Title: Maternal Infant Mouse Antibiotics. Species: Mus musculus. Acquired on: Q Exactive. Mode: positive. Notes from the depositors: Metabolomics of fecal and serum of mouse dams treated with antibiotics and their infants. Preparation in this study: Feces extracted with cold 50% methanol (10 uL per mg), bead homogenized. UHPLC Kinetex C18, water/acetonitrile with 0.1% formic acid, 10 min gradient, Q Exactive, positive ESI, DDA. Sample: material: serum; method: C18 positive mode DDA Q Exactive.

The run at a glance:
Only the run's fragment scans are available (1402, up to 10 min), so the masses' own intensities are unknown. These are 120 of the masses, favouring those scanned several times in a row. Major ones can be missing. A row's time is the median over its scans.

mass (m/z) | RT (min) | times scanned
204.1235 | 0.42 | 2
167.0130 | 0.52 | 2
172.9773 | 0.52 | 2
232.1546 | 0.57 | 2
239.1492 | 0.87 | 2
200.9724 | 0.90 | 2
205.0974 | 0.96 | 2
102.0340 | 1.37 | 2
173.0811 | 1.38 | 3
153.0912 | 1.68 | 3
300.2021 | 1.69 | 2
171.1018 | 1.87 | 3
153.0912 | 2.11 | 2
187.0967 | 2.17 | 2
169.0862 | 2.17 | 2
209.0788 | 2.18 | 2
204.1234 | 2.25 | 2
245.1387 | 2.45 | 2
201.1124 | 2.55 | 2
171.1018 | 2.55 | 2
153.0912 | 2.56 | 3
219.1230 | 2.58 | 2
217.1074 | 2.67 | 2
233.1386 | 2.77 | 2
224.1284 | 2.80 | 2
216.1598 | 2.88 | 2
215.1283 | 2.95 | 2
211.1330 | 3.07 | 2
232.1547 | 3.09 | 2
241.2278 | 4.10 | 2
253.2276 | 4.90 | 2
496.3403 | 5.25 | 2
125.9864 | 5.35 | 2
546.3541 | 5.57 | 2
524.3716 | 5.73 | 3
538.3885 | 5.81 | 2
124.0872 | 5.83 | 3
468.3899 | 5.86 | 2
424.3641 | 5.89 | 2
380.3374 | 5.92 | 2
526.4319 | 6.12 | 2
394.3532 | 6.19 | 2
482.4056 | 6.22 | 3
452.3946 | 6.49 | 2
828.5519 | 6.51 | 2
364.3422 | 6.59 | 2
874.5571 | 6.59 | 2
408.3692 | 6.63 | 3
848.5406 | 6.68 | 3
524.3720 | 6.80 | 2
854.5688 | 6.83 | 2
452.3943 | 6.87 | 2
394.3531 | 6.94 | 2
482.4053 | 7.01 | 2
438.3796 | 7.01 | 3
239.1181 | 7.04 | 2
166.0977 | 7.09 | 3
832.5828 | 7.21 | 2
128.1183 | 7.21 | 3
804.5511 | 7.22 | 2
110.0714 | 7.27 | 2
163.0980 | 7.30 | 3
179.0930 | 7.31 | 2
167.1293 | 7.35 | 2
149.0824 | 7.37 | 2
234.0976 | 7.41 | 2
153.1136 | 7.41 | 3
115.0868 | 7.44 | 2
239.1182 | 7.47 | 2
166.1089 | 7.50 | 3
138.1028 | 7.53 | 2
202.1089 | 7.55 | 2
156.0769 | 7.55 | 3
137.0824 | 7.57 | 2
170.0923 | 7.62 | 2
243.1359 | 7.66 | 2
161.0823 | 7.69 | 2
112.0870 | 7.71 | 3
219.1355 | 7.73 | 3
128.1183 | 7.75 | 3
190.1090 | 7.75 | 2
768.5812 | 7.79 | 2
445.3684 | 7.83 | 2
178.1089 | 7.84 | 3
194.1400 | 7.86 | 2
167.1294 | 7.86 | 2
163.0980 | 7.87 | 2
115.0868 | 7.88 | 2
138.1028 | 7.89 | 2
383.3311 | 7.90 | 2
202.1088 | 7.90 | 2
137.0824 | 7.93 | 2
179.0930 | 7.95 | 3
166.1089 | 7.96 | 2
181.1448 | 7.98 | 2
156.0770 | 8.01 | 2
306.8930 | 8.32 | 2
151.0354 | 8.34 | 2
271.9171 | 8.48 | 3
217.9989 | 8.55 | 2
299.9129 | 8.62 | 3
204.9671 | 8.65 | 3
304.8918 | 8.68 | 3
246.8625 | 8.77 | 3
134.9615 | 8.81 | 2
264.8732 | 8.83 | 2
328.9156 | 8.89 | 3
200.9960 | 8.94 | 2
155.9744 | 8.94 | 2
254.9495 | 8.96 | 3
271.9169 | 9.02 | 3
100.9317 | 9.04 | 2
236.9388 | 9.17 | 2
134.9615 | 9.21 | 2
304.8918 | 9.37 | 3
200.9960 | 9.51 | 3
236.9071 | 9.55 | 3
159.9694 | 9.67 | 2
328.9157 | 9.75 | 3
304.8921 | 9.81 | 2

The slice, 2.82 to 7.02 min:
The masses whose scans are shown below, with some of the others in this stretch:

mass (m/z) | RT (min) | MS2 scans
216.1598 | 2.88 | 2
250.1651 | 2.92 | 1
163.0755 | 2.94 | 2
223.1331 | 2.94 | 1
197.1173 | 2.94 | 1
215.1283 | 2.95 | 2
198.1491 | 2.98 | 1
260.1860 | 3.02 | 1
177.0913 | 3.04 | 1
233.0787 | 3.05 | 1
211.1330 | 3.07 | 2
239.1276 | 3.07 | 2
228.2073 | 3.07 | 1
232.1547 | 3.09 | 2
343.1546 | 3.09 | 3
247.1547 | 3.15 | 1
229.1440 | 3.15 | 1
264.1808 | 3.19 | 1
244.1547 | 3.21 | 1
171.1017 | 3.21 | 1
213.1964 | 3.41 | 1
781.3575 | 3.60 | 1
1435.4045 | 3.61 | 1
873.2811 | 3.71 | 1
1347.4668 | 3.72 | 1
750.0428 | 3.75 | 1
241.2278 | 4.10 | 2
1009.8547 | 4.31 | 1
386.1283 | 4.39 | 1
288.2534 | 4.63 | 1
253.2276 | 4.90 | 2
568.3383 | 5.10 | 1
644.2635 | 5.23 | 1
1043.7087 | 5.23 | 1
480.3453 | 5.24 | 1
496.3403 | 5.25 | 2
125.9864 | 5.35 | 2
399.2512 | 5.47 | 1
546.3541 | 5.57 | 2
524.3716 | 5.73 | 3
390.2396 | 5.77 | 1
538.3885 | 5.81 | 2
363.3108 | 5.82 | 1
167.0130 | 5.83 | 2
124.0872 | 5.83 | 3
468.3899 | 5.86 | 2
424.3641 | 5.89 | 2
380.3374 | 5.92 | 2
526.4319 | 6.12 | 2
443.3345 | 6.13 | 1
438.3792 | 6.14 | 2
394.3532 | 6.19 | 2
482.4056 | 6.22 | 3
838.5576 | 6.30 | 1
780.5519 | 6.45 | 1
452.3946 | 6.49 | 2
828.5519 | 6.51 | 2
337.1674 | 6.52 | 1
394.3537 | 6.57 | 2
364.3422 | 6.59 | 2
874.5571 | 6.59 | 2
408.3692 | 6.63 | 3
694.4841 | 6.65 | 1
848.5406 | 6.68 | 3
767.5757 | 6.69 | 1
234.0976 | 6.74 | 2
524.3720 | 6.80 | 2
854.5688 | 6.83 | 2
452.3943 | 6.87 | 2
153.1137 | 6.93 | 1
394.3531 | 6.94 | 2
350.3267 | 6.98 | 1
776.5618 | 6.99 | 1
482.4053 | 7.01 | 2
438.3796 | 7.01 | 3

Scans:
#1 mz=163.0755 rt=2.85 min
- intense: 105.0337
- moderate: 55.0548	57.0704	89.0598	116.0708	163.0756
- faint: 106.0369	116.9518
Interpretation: Composition C10H11O2+; not identified further. Possibly formed in the source. (p = 1.00).
Assigned peaks:
  m/z 55.0548 C4H7+ loss of C6H4O2
  m/z 105.0337 C7H5O+ loss of C3H6O
  m/z 163.0756 C10H11O2+ (precursor)

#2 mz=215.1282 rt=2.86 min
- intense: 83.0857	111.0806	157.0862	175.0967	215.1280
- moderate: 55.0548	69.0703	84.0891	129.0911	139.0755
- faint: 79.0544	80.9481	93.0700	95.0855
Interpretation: Composition C11H19O4+; not identified further. (p = 1.00).
Assigned peaks:
  m/z 55.0548 C4H7+ loss of C7H12O4
  m/z 69.0703 C5H9+ loss of C6H10O4
  m/z 79.0544 C6H7+ loss of C5H12O4
  m/z 83.0857 C6H11+ loss of C5H8O4
  m/z 93.0700 C7H9+ loss of C4H10O4
  m/z 95.0855 C7H11+ loss of C4H8O4
  m/z 111.0806 C7H11O+ loss of C4H8O3
  m/z 129.0911 C7H13O2+ loss of C4H6O2
  m/z 139.0755 C8H11O2+ loss of C3H8O2
  m/z 157.0862 C8H13O3+ loss of C3H6O
  m/z 175.0967 C8H15O4+ loss of C3H4
  m/z 215.1280 C11H19O4+ (precursor)

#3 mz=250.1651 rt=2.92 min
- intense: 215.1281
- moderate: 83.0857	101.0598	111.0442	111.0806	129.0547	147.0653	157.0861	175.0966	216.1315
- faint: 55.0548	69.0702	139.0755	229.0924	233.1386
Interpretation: Composition C11H24NO5+; not identified further. (p = 1.00).
Assigned peaks:
  m/z 55.0548 C4H7+ loss of C7H17NO5
  m/z 69.0702 C5H9+ loss of C6H15NO5
  m/z 83.0857 C6H11+ loss of C5H13NO5
  m/z 101.0598 C5H9O2+ loss of C6H15NO3
  m/z 111.0442 C6H7O2+
  m/z 111.0806 C7H11O+
  m/z 129.0547 C6H9O3+
  m/z 139.0755 C8H11O2+
  m/z 147.0653 C6H11O4+ loss of C5H13NO
  m/z 157.0861 C8H13O3+
  m/z 175.0966 C8H15O4+ loss of C3H9NO
  m/z 215.1281 C11H19O4+ loss of H2O + NH3
  m/z 233.1386 C11H21O5+ loss of NH3

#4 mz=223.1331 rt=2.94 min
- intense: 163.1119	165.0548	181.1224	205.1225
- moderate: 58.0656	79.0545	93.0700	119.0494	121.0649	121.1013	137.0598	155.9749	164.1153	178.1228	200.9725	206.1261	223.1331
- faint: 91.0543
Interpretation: Composition C13H19O3+; not identified further. (p = 1.00).
Assigned peaks:
  m/z 79.0545 C6H7+ loss of C7H12O3
  m/z 91.0543 C7H7+ loss of C6H12O3
  m/z 93.0700 C7H9+ loss of C6H10O3
  m/z 119.0494 C8H7O+ loss of C5H12O2
  m/z 121.0649 C8H9O+ loss of C5H10O2
  m/z 121.1013 C9H13+ loss of C4H6O3
  m/z 137.0598 C8H9O2+ loss of C5H10O
  m/z 163.1119 C11H15O+ loss of C2H4O2
  m/z 165.0548 C9H9O3+ loss of C4H10
  m/z 181.1224 C11H17O2+ loss of C2H2O
  m/z 205.1225 C13H17O2+ loss of H2O
  m/z 223.1331 C13H19O3+ (precursor)

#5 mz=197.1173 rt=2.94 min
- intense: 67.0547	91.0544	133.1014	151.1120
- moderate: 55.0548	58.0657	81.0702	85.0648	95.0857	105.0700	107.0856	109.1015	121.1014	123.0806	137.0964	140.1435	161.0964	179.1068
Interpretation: Composition C11H17O3+; not identified further. (p = 1.00).
Structure candidates for C11H16O3 [M+H]+, most likely first:
  Loliolide, CC1(C)CC(O)CC2(C)OC(=O)C=C12: 26%
  1-oxacyclododec-9-ene-2,12-dione, O=C1CC=CCCCCCCC(=O)O1: 4%
  not listed: 70%
Assigned peaks:
  m/z 55.0548 C4H7+ loss of C7H10O3
  m/z 67.0547 C5H7+ loss of C6H10O3
  m/z 81.0702 C6H9+ loss of C5H8O3
  m/z 85.0648 C5H9O+ loss of C6H8O2
  m/z 91.0544 C7H7+ loss of C4H10O3
  m/z 95.0857 C7H11+ loss of C4H6O3
  m/z 105.0700 C8H9+ loss of C3H8O3
  m/z 107.0856 C8H11+ loss of C3H6O3
  m/z 109.1015 C8H13+ loss of C3H4O3
  m/z 121.1014 C9H13+ loss of C2H4O3
  m/z 123.0806 C8H11O+ loss of C3H6O2
  m/z 133.1014 C10H13+ loss of CH2O2 + H2O
  m/z 137.0964 C9H13O+ loss of C2H4O2
  m/z 151.1120 C10H15O+ loss of CH2O2
  m/z 161.0964 C11H13O+ loss of 2 H2O
  m/z 179.1068 C11H15O2+ loss of H2O

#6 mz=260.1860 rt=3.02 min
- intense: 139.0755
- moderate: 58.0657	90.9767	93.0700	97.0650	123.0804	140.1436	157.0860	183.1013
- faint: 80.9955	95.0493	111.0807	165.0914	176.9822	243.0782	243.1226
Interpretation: Composition C13H26NO4+; not identified further. (p = 0.99).
Assigned peaks:
  m/z 93.0700 C7H9+
  m/z 95.0493 C6H7O+
  m/z 97.0650 C6H9O+ loss of C7H17NO3
  m/z 111.0807 C7H11O+ loss of C6H15NO3
  m/z 123.0804 C8H11O+
  m/z 139.0755 C8H11O2+
  m/z 157.0860 C8H13O3+ loss of C5H13NO
  m/z 165.0914 C10H13O2+
  m/z 183.1013 C10H15O3+

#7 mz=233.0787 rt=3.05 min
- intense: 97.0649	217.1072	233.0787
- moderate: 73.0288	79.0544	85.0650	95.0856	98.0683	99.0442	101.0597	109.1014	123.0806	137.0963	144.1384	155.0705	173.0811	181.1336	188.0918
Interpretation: C11H14NaO4+; most likely C11H14O4 as [M+Na]+. No structure assigned. This ion alone may not settle the call. (p = 0.93).
Assigned peaks:
  m/z 73.0288 C3H5O2+ loss of C8H9NaO2
  m/z 79.0544 C6H7+ loss of C5H7NaO4
  m/z 85.0650 C5H9O+ loss of C6H5NaO3
  m/z 95.0856 C7H11+ loss of C4H3NaO4
  m/z 97.0649 C6H9O+ loss of C5H5NaO3
  m/z 99.0442 C5H7O2+ loss of C6H7NaO2
  m/z 101.0597 C5H9O2+ loss of C6H5NaO2
  m/z 109.1014 C8H13+ loss of C3HNaO4
  m/z 123.0806 C8H11O+ loss of C3H3NaO3
  m/z 137.0963 C9H13O+ loss of C2HNaO3
  m/z 155.0705 C8H11O3+ loss of C3H3NaO
  m/z 173.0811 C8H13O4+ loss of C3HNa
  m/z 233.0787 C11H14NaO4+ (precursor)

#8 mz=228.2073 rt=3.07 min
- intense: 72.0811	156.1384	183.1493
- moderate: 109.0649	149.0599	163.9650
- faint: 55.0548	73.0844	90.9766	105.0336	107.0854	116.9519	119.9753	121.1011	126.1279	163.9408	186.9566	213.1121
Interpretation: Composition C12H26N3O+; not identified further. (p = 0.92).
Assigned peaks:
  m/z 55.0548 C4H7+ loss of C8H19N3O
  m/z 72.0811 C4H10N+ loss of C8H16N2O
  m/z 105.0336 C7H5O+
  m/z 107.0854 C8H11+
  m/z 109.0649 C7H9O+
  m/z 121.1011 C9H13+
  m/z 126.1279 C8H16N+ loss of C4H10N2O
  m/z 156.1384 C9H18NO+ loss of C3H8N2
  m/z 183.1493 C10H19N2O+ loss of C2H7N

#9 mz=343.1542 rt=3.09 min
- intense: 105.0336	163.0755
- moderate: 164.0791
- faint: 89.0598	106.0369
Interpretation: Composition C20H23O5+; not identified further. (p = 1.00).
Assigned peaks:
  m/z 105.0336 C7H5O+
  m/z 163.0755 C10H11O2+ loss of C10H12O3

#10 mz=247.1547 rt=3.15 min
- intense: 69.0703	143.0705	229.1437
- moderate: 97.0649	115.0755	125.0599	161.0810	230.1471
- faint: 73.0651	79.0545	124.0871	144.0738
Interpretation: C12H23O5+; most likely C12H22O5 as [M+H]+. No structure assigned. (p = 0.99).
Structure candidates for C12H22O5 [M+H]+, most likely first:
  CC(C)(CO)COC(=O)CCCCCC(=O)O (in silico): 15%
  7-(5-hydroxypentoxy)-7-oxoheptanoic acid, O=C(O)CCCCCC(=O)OCCCCCO: 14%
  not listed: 71%
Assigned peaks:
  m/z 69.0703 C5H9+ loss of C7H14O5
  m/z 73.0651 C4H9O+ loss of C8H14O4
  m/z 79.0545 C6H7+
  m/z 97.0649 C6H9O+ loss of C6H14O4
  m/z 115.0755 C6H11O2+ loss of C6H12O3
  m/z 125.0599 C7H9O2+
  m/z 143.0705 C7H11O3+ loss of C5H12O2
  m/z 161.0810 C7H13O4+ loss of C5H10O
  m/z 229.1437 C12H21O4+ loss of H2O

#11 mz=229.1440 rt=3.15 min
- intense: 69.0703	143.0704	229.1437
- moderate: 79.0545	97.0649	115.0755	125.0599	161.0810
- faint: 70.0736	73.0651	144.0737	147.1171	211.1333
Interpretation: Comes out with scan 10, and together they fit one molecule, C12H22O5, as [M+H]+ there and [M+H-H2O]+ here. That would make the ion C12H21O4+.
Assigned peaks:
  m/z 69.0703 C5H9+ loss of C7H12O4
  m/z 73.0651 C4H9O+ loss of C8H12O3
  m/z 79.0545 C6H7+ loss of C6H14O4
  m/z 97.0649 C6H9O+ loss of C6H12O3
  m/z 115.0755 C6H11O2+ loss of C6H10O2
  m/z 125.0599 C7H9O2+ loss of C5H12O2
  m/z 143.0704 C7H11O3+ loss of C5H10O
  m/z 147.1171 C11H15+
  m/z 161.0810 C7H13O4+ loss of C5H8
  m/z 211.1333 C12H19O3+ loss of H2O
  m/z 229.1437 C12H21O4+ (precursor)

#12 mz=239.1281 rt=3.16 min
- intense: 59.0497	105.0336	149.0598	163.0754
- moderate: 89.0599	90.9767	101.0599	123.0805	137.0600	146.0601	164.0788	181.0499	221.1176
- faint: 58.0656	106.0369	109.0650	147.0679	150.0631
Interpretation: Ion formula probably C13H19O4+. (p = 0.71).
Assigned peaks:
  m/z 59.0497 C3H7O+ loss of C10H12O3
  m/z 89.0599 C4H9O2+ loss of C9H10O2
  m/z 101.0599 C5H9O2+ loss of C8H10O2
  m/z 105.0336 C7H5O+ loss of C6H14O3
  m/z 109.0650 C7H9O+ loss of C6H10O3
  m/z 123.0805 C8H11O+ loss of C5H8O3
  m/z 137.0600 C8H9O2+ loss of C5H10O2
  m/z 149.0598 C9H9O2+ loss of C4H10O2
  m/z 163.0754 C10H11O2+ loss of C3H8O2
  m/z 181.0499 C9H9O4+ loss of C4H10
  m/z 221.1176 C13H17O3+ loss of H2O

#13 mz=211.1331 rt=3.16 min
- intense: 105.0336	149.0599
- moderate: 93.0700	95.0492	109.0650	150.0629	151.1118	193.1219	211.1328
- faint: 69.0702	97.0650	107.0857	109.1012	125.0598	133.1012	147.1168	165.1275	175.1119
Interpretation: Composition C12H19O3+; not identified further. (p = 1.00).
Assigned peaks:
  m/z 69.0702 C5H9+ loss of C7H10O3
  m/z 93.0700 C7H9+ loss of C5H10O3
  m/z 95.0492 C6H7O+ loss of C6H12O2
  m/z 97.0650 C6H9O+ loss of C6H10O2
  m/z 105.0336 C7H5O+
  m/z 107.0857 C8H11+ loss of C4H8O3
  m/z 109.0650 C7H9O+ loss of C5H10O2
  m/z 109.1012 C8H13+ loss of C4H6O3
  m/z 125.0598 C7H9O2+ loss of C5H10O
  m/z 133.1012 C10H13+ loss of C2H6O3
  m/z 147.1168 C11H15+ loss of CH2O2 + H2O
  m/z 149.0599 C9H9O2+
  m/z 151.1118 C10H15O+ loss of C2H4O2
  m/z 165.1275 C11H17O+ loss of CH2O2
  m/z 175.1119 C12H15O+ loss of 2 H2O
  m/z 193.1219 C12H17O2+ loss of H2O
  m/z 211.1328 C12H19O3+ (precursor)

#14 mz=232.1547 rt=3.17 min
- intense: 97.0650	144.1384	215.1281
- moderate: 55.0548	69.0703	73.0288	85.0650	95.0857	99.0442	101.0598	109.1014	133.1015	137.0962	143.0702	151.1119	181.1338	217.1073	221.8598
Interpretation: Composition C11H22NO4+; not identified further. (p = 1.00).
Assigned peaks:
  m/z 55.0548 C4H7+ loss of C7H15NO4
  m/z 69.0703 C5H9+ loss of C6H13NO4
  m/z 73.0288 C3H5O2+ loss of C8H17NO2
  m/z 85.0650 C5H9O+ loss of C6H13NO3
  m/z 95.0857 C7H11+ loss of C4H11NO4
  m/z 97.0650 C6H9O+ loss of C5H13NO3
  m/z 99.0442 C5H7O2+ loss of C6H15NO2
  m/z 101.0598 C5H9O2+ loss of C6H13NO2
  m/z 109.1014 C8H13+ loss of C3H9NO4
  m/z 133.1015 C10H13+
  m/z 137.0962 C9H13O+
  m/z 143.0702 C7H11O3+ loss of C4H11NO
  m/z 151.1119 C10H15O+
  m/z 215.1281 C11H19O4+ loss of NH3

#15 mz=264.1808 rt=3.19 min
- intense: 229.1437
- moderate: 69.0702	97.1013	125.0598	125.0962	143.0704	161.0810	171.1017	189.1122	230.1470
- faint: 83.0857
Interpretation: Comes out with scan 10, and the two masses fit one molecule, C12H22O5, as [M+H]+ there and [M+NH4]+ here. [M+NH4]+ of C12H22O5; a weak lead is 9-(3-hydroxypropoxy)-9-oxononanoic acid, O=C(O)CCCCCCCC(=O)OCCCO or something close to it. (p = 0.52).
Structure candidates for C12H22O5 [M+NH4]+, most likely first:
  9-(3-hydroxypropoxy)-9-oxononanoic acid, O=C(O)CCCCCCCC(=O)OCCCO: 31%
  9-(2-hydroxypropoxy)-9-oxononanoic acid, CC(O)COC(=O)CCCCCCCC(=O)O: 19%
  not listed: 50%
Assigned peaks:
  m/z 69.0702 C5H9+ loss of C7H17NO5
  m/z 83.0857 C6H11+ loss of C6H15NO5
  m/z 97.1013 C7H13+ loss of C5H13NO5
  m/z 125.0598 C7H9O2+
  m/z 125.0962 C8H13O+
  m/z 143.0704 C7H11O3+
  m/z 161.0810 C7H13O4+ loss of C5H13NO
  m/z 171.1017 C9H15O3+
  m/z 189.1122 C9H17O4+ loss of C3H9NO
  m/z 229.1437 C12H21O4+ loss of H2O + NH3

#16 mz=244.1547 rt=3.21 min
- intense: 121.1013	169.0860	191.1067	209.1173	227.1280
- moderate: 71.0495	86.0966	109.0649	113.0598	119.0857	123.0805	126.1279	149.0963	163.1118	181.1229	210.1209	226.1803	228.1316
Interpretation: Composition C12H22NO4+; not identified further. (p = 1.00).
Assigned peaks:
  m/z 71.0495 C4H7O+ loss of C8H15NO3
  m/z 109.0649 C7H9O+ loss of C5H13NO3
  m/z 113.0598 C6H9O2+ loss of C6H13NO2
  m/z 119.0857 C9H11+
  m/z 121.1013 C9H13+ loss of C3H9NO4
  m/z 123.0805 C8H11O+ loss of C4H11NO3
  m/z 149.0963 C10H13O+
  m/z 163.1118 C11H15O+
  m/z 169.0860 C9H13O3+ loss of C3H9NO
  m/z 181.1229 C11H17O2+ loss of CH5NO2
  m/z 191.1067 C12H15O2+ loss of 2 H2O + NH3
  m/z 209.1173 C12H17O3+ loss of H2O + NH3
  m/z 227.1280 C12H19O4+ loss of NH3

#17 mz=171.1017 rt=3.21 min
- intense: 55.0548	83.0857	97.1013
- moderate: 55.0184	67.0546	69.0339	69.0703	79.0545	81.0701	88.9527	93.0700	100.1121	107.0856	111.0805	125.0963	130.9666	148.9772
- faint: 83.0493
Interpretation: Composition C9H15O3+; not identified further. (p = 1.00). Class: Lactones.
Assigned peaks:
  m/z 55.0184 C3H3O+ loss of C6H12O2
  m/z 55.0548 C4H7+ loss of C5H8O3
  m/z 67.0546 C5H7+ loss of C4H8O3
  m/z 69.0339 C4H5O+ loss of C5H10O2
  m/z 69.0703 C5H9+ loss of C4H6O3
  m/z 79.0545 C6H7+ loss of C3H8O3
  m/z 81.0701 C6H9+ loss of C3H6O3
  m/z 83.0493 C5H7O+ loss of C4H8O2
  m/z 83.0857 C6H11+ loss of C3H4O3
  m/z 93.0700 C7H9+ loss of C2H6O3
  m/z 97.1013 C7H13+ loss of C2H2O3
  m/z 107.0856 C8H11+ loss of CH2O2 + H2O
  m/z 111.0805 C7H11O+ loss of C2H4O2
  m/z 125.0963 C8H13O+ loss of CH2O2

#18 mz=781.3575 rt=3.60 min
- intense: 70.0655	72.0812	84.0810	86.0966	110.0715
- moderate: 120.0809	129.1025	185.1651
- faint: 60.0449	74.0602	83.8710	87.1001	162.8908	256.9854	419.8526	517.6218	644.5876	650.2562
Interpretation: Low-mass fragments fit 129.1025 C6H13N2O+, 120.0809 C8H10N+, 110.0715 C5H8N3+, 86.0966 C5H12N+, 84.0810 C5H10N+, 74.0602 C3H8NO+, 72.0812 C4H10N+, 70.0655 C4H8N+, 60.0449 C2H6NO+. Possible markers: 120.0809 (phenylalanine immonium), 110.0715 (histidine immonium), 86.0966 (leucine or isoleucine immonium). No confident formula. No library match.

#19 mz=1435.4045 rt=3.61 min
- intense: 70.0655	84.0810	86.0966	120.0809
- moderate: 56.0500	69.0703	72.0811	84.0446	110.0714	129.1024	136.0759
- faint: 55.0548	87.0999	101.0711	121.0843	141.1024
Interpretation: Low-mass fragments fit 141.1024 C7H13N2O+, 136.0759 C8H10NO+, 129.1024 C6H13N2O+, 120.0809 C8H10N+, 110.0714 C5H8N3+, 101.0711 C4H9N2O+, 86.0966 C5H12N+, 84.0810 C5H10N+, 84.0446 C4H6NO+, 72.0811 C4H10N+, 70.0655 C4H8N+, 69.0703 C5H9+, 56.0500 C3H6N+, 55.0548 C4H7+. Possible markers: 120.0809 (phenylalanine immonium), 110.0714 (histidine immonium), 86.0966 (leucine or isoleucine immonium). No confident formula. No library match.

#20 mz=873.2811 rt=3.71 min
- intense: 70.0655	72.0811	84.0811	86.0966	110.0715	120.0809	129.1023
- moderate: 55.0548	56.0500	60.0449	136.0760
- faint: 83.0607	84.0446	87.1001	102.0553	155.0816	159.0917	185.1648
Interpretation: Low-mass fragments fit 159.0917 C10H11N2+, 155.0816 C7H11N2O2+, 136.0760 C8H10NO+, 129.1023 C6H13N2O+, 120.0809 C8H10N+, 110.0715 C5H8N3+, 102.0553 C4H8NO2+, 86.0966 C5H12N+, 84.0811 C5H10N+, 84.0446 C4H6NO+, 83.0607 C4H7N2+, 72.0811 C4H10N+, 70.0655 C4H8N+, 60.0449 C2H6NO+, 56.0500 C3H6N+, 55.0548 C4H7+. Possible markers: 120.0809 (phenylalanine immonium), 110.0715 (histidine immonium), 86.0966 (leucine or isoleucine immonium). No confident formula. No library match.

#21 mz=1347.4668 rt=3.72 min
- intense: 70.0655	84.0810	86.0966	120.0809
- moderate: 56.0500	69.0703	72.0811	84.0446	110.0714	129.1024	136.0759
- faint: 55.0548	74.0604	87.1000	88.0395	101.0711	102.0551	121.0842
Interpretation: Low-mass fragments fit 136.0759 C8H10NO+, 129.1024 C6H13N2O+, 120.0809 C8H10N+, 110.0714 C5H8N3+, 102.0551 C4H8NO2+, 101.0711 C4H9N2O+, 86.0966 C5H12N+, 84.0810 C5H10N+, 84.0446 C4H6NO+, 72.0811 C4H10N+, 70.0655 C4H8N+, 69.0703 C5H9+, 56.0500 C3H6N+, 55.0548 C4H7+. Possible markers: 120.0809 (phenylalanine immonium), 110.0714 (histidine immonium), 86.0966 (leucine or isoleucine immonium). No confident formula. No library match.

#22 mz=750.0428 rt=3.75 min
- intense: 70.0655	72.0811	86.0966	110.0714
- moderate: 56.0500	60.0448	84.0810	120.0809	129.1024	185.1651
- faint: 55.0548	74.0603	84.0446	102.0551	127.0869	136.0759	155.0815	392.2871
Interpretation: Low-mass fragments fit 155.0815 C7H11N2O2+, 136.0759 C8H10NO+, 129.1024 C6H13N2O+, 120.0809 C8H10N+, 110.0714 C5H8N3+, 102.0551 C4H8NO2+, 86.0966 C5H12N+, 84.0810 C5H10N+, 74.0603 C3H8NO+, 72.0811 C4H10N+, 70.0655 C4H8N+, 60.0448 C2H6NO+, 56.0500 C3H6N+, 55.0548 C4H7+. Possible markers: 120.0809 (phenylalanine immonium), 110.0714 (histidine immonium), 86.0966 (leucine or isoleucine immonium). No confident formula. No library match.

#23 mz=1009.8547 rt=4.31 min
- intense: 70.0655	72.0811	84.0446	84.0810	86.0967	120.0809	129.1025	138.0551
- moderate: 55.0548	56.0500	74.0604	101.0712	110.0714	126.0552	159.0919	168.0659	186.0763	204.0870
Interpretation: Low-mass fragments fit 168.0659 C8H10NO3+, 159.0919 C10H11N2+, 138.0551 C7H8NO2+, 129.1025 C6H13N2O+, 126.0552 C6H8NO2+, 120.0809 C8H10N+, 110.0714 C5H8N3+, 101.0712 C4H9N2O+, 86.0967 C5H12N+, 84.0810 C5H10N+, 84.0446 C4H6NO+, 74.0604 C3H8NO+, 72.0811 C4H10N+, 70.0655 C4H8N+, 56.0500 C3H6N+, 55.0548 C4H7+. Possible markers: 159.0919 (tryptophan immonium), 120.0809 (phenylalanine immonium), 110.0714 (histidine immonium). No confident formula. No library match.

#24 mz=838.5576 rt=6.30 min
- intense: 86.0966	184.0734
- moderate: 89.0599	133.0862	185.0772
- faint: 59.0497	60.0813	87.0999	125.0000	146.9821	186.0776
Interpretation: Low-mass fragments fit 133.0862 C6H13O3+, 89.0599 C4H9O2+, 86.0966 C5H12N+, 60.0813 C3H10N+, 59.0497 C3H7O+. No confident formula. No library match.

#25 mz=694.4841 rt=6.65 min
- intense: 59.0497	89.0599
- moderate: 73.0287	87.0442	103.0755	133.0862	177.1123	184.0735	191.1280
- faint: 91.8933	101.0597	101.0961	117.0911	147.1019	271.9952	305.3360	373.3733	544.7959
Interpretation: Low-mass fragments fit 147.1019 C7H15O3+, 133.0862 C6H13O3+, 117.0911 C6H13O2+, 103.0755 C5H11O2+, 101.0961 C6H13O+, 101.0597 C5H9O2+, 89.0599 C4H9O2+, 87.0442 C4H7O2+, 73.0287 C3H5O2+, 59.0497 C3H7O+. Possible markers: 133.0862 (polyethylene glycol unit), 89.0599 (polyethylene glycol unit). No confident formula. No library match.

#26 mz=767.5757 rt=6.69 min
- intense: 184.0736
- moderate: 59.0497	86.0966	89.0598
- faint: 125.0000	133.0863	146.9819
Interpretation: Low-mass fragments fit 89.0598 C4H9O2+, 86.0966 C5H12N+, 59.0497 C3H7O+. No confident formula. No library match.

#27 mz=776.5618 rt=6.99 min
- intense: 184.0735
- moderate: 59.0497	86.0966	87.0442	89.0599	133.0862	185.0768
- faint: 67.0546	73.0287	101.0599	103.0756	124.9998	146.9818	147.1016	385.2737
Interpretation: Low-mass fragments fit 147.1016 C7H15O3+, 133.0862 C6H13O3+, 103.0756 C5H11O2+, 101.0599 C5H9O2+, 89.0599 C4H9O2+, 87.0442 C4H7O2+, 86.0966 C5H12N+, 67.0546 C5H7+, 59.0497 C3H7O+. Possible markers: 89.0599 (polyethylene glycol unit). No confident formula. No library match.

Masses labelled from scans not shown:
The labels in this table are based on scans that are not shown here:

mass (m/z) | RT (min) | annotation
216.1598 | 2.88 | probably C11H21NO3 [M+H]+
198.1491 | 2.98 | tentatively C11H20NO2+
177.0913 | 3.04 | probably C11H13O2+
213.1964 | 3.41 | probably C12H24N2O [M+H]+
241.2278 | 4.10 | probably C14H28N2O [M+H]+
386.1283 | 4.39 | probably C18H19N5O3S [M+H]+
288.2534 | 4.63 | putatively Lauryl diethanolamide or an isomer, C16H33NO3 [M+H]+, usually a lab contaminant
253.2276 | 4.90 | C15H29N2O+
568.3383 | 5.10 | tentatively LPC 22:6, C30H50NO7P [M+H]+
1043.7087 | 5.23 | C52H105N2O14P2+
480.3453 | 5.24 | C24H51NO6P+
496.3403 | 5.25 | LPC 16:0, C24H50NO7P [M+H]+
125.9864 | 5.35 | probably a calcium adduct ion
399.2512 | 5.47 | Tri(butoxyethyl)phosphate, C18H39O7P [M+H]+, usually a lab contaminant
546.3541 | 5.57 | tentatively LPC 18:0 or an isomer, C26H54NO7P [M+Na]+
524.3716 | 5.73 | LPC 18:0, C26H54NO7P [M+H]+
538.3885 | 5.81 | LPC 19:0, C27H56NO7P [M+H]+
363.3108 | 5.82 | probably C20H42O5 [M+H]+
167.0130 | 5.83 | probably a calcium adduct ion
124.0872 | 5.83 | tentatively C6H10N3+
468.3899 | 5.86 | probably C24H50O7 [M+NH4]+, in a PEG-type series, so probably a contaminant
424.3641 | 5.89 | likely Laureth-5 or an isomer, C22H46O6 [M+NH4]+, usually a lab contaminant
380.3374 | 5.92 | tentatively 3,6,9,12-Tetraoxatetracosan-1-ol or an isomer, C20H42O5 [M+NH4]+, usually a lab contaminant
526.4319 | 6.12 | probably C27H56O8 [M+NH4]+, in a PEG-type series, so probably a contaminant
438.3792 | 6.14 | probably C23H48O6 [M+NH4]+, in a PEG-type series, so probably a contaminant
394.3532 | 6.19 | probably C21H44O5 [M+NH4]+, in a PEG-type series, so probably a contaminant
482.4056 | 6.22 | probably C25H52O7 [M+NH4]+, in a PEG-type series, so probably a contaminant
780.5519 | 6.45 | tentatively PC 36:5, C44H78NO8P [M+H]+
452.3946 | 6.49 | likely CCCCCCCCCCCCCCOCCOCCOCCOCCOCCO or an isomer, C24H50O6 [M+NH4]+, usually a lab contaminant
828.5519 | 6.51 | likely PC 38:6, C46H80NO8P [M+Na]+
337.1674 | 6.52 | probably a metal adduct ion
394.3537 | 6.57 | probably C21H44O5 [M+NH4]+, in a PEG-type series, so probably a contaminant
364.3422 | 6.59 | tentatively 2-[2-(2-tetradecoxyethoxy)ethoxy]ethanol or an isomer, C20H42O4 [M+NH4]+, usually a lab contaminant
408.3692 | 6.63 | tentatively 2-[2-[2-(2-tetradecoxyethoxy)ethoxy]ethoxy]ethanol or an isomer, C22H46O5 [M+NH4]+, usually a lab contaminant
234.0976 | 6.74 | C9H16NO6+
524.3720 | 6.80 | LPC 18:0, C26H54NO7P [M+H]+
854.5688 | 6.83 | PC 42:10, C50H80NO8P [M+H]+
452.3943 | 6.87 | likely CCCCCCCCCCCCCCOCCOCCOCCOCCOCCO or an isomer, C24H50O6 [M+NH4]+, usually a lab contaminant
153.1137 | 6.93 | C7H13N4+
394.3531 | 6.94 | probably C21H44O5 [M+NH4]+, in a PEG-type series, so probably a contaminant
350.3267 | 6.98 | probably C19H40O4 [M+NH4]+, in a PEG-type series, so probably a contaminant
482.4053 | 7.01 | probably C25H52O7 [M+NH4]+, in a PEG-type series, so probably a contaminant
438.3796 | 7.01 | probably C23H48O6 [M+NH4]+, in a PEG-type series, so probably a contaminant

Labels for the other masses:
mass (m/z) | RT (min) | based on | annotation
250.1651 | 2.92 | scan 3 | C11H24NO5+
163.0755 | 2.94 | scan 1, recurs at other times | C10H11O2+ (perhaps background, or a peak's tail)
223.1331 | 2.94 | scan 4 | C13H19O3+
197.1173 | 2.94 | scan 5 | C11H17O3+
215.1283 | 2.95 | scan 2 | C11H19O4+
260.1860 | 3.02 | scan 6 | C13H26NO4+
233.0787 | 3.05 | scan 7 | probably C11H14O4 [M+Na]+
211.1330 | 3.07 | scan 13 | C12H19O3+
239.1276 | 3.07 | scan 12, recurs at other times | tentatively C13H19O4+ (perhaps background, or a peak's tail)
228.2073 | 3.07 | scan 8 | C12H26N3O+
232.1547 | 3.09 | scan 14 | C11H22NO4+
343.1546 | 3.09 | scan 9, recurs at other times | C20H23O5+ (perhaps background, or a peak's tail)
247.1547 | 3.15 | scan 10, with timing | probably [M+H]+ of the molecule that gives 264.1808 (tentatively 9-(3-hydroxypropoxy)-9-oxononanoic acid or an isomer), usually a lab contaminant
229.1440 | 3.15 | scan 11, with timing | probably [M+H-H2O]+ of the molecule that gives 264.1808 (tentatively 9-(3-hydroxypropoxy)-9-oxononanoic acid or an isomer), usually a lab contaminant
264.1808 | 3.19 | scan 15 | tentatively 9-(3-hydroxypropoxy)-9-oxononanoic acid or an isomer, C12H22O5 [M+NH4]+, usually a lab contaminant
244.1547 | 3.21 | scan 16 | C12H22NO4+
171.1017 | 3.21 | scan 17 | C9H15O3+
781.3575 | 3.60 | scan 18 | unassigned
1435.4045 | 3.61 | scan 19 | unassigned
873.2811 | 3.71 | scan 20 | unassigned
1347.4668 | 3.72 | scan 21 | unassigned
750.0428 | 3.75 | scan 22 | unassigned
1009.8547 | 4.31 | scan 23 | unassigned
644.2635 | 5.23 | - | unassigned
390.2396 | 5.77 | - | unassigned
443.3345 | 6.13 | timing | probably [M+Na]+ of the molecule that gives 438.3792 (C23H48O6), in a PEG-type series, so probably a contaminant
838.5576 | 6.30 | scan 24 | unassigned
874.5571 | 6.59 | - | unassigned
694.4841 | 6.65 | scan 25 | unassigned
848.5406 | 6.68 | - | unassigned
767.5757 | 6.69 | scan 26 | unassigned
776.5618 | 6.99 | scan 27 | unassigned

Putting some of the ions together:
- At 3.19 min, 3 masses probably come from one molecule, tentatively 9-(3-hydroxypropoxy)-9-oxononanoic acid or an isomer (C12H22O5), usually a lab contaminant: 264.1808 [M+NH4]+, 247.1547 [M+H]+ and 229.1440 [M+H-H2O]+.
- At 6.14 min, 2 masses probably come from one molecule, C23H48O6, in a PEG-type series, so probably a contaminant: 438.3792 [M+NH4]+ and 443.3345 [M+Na]+.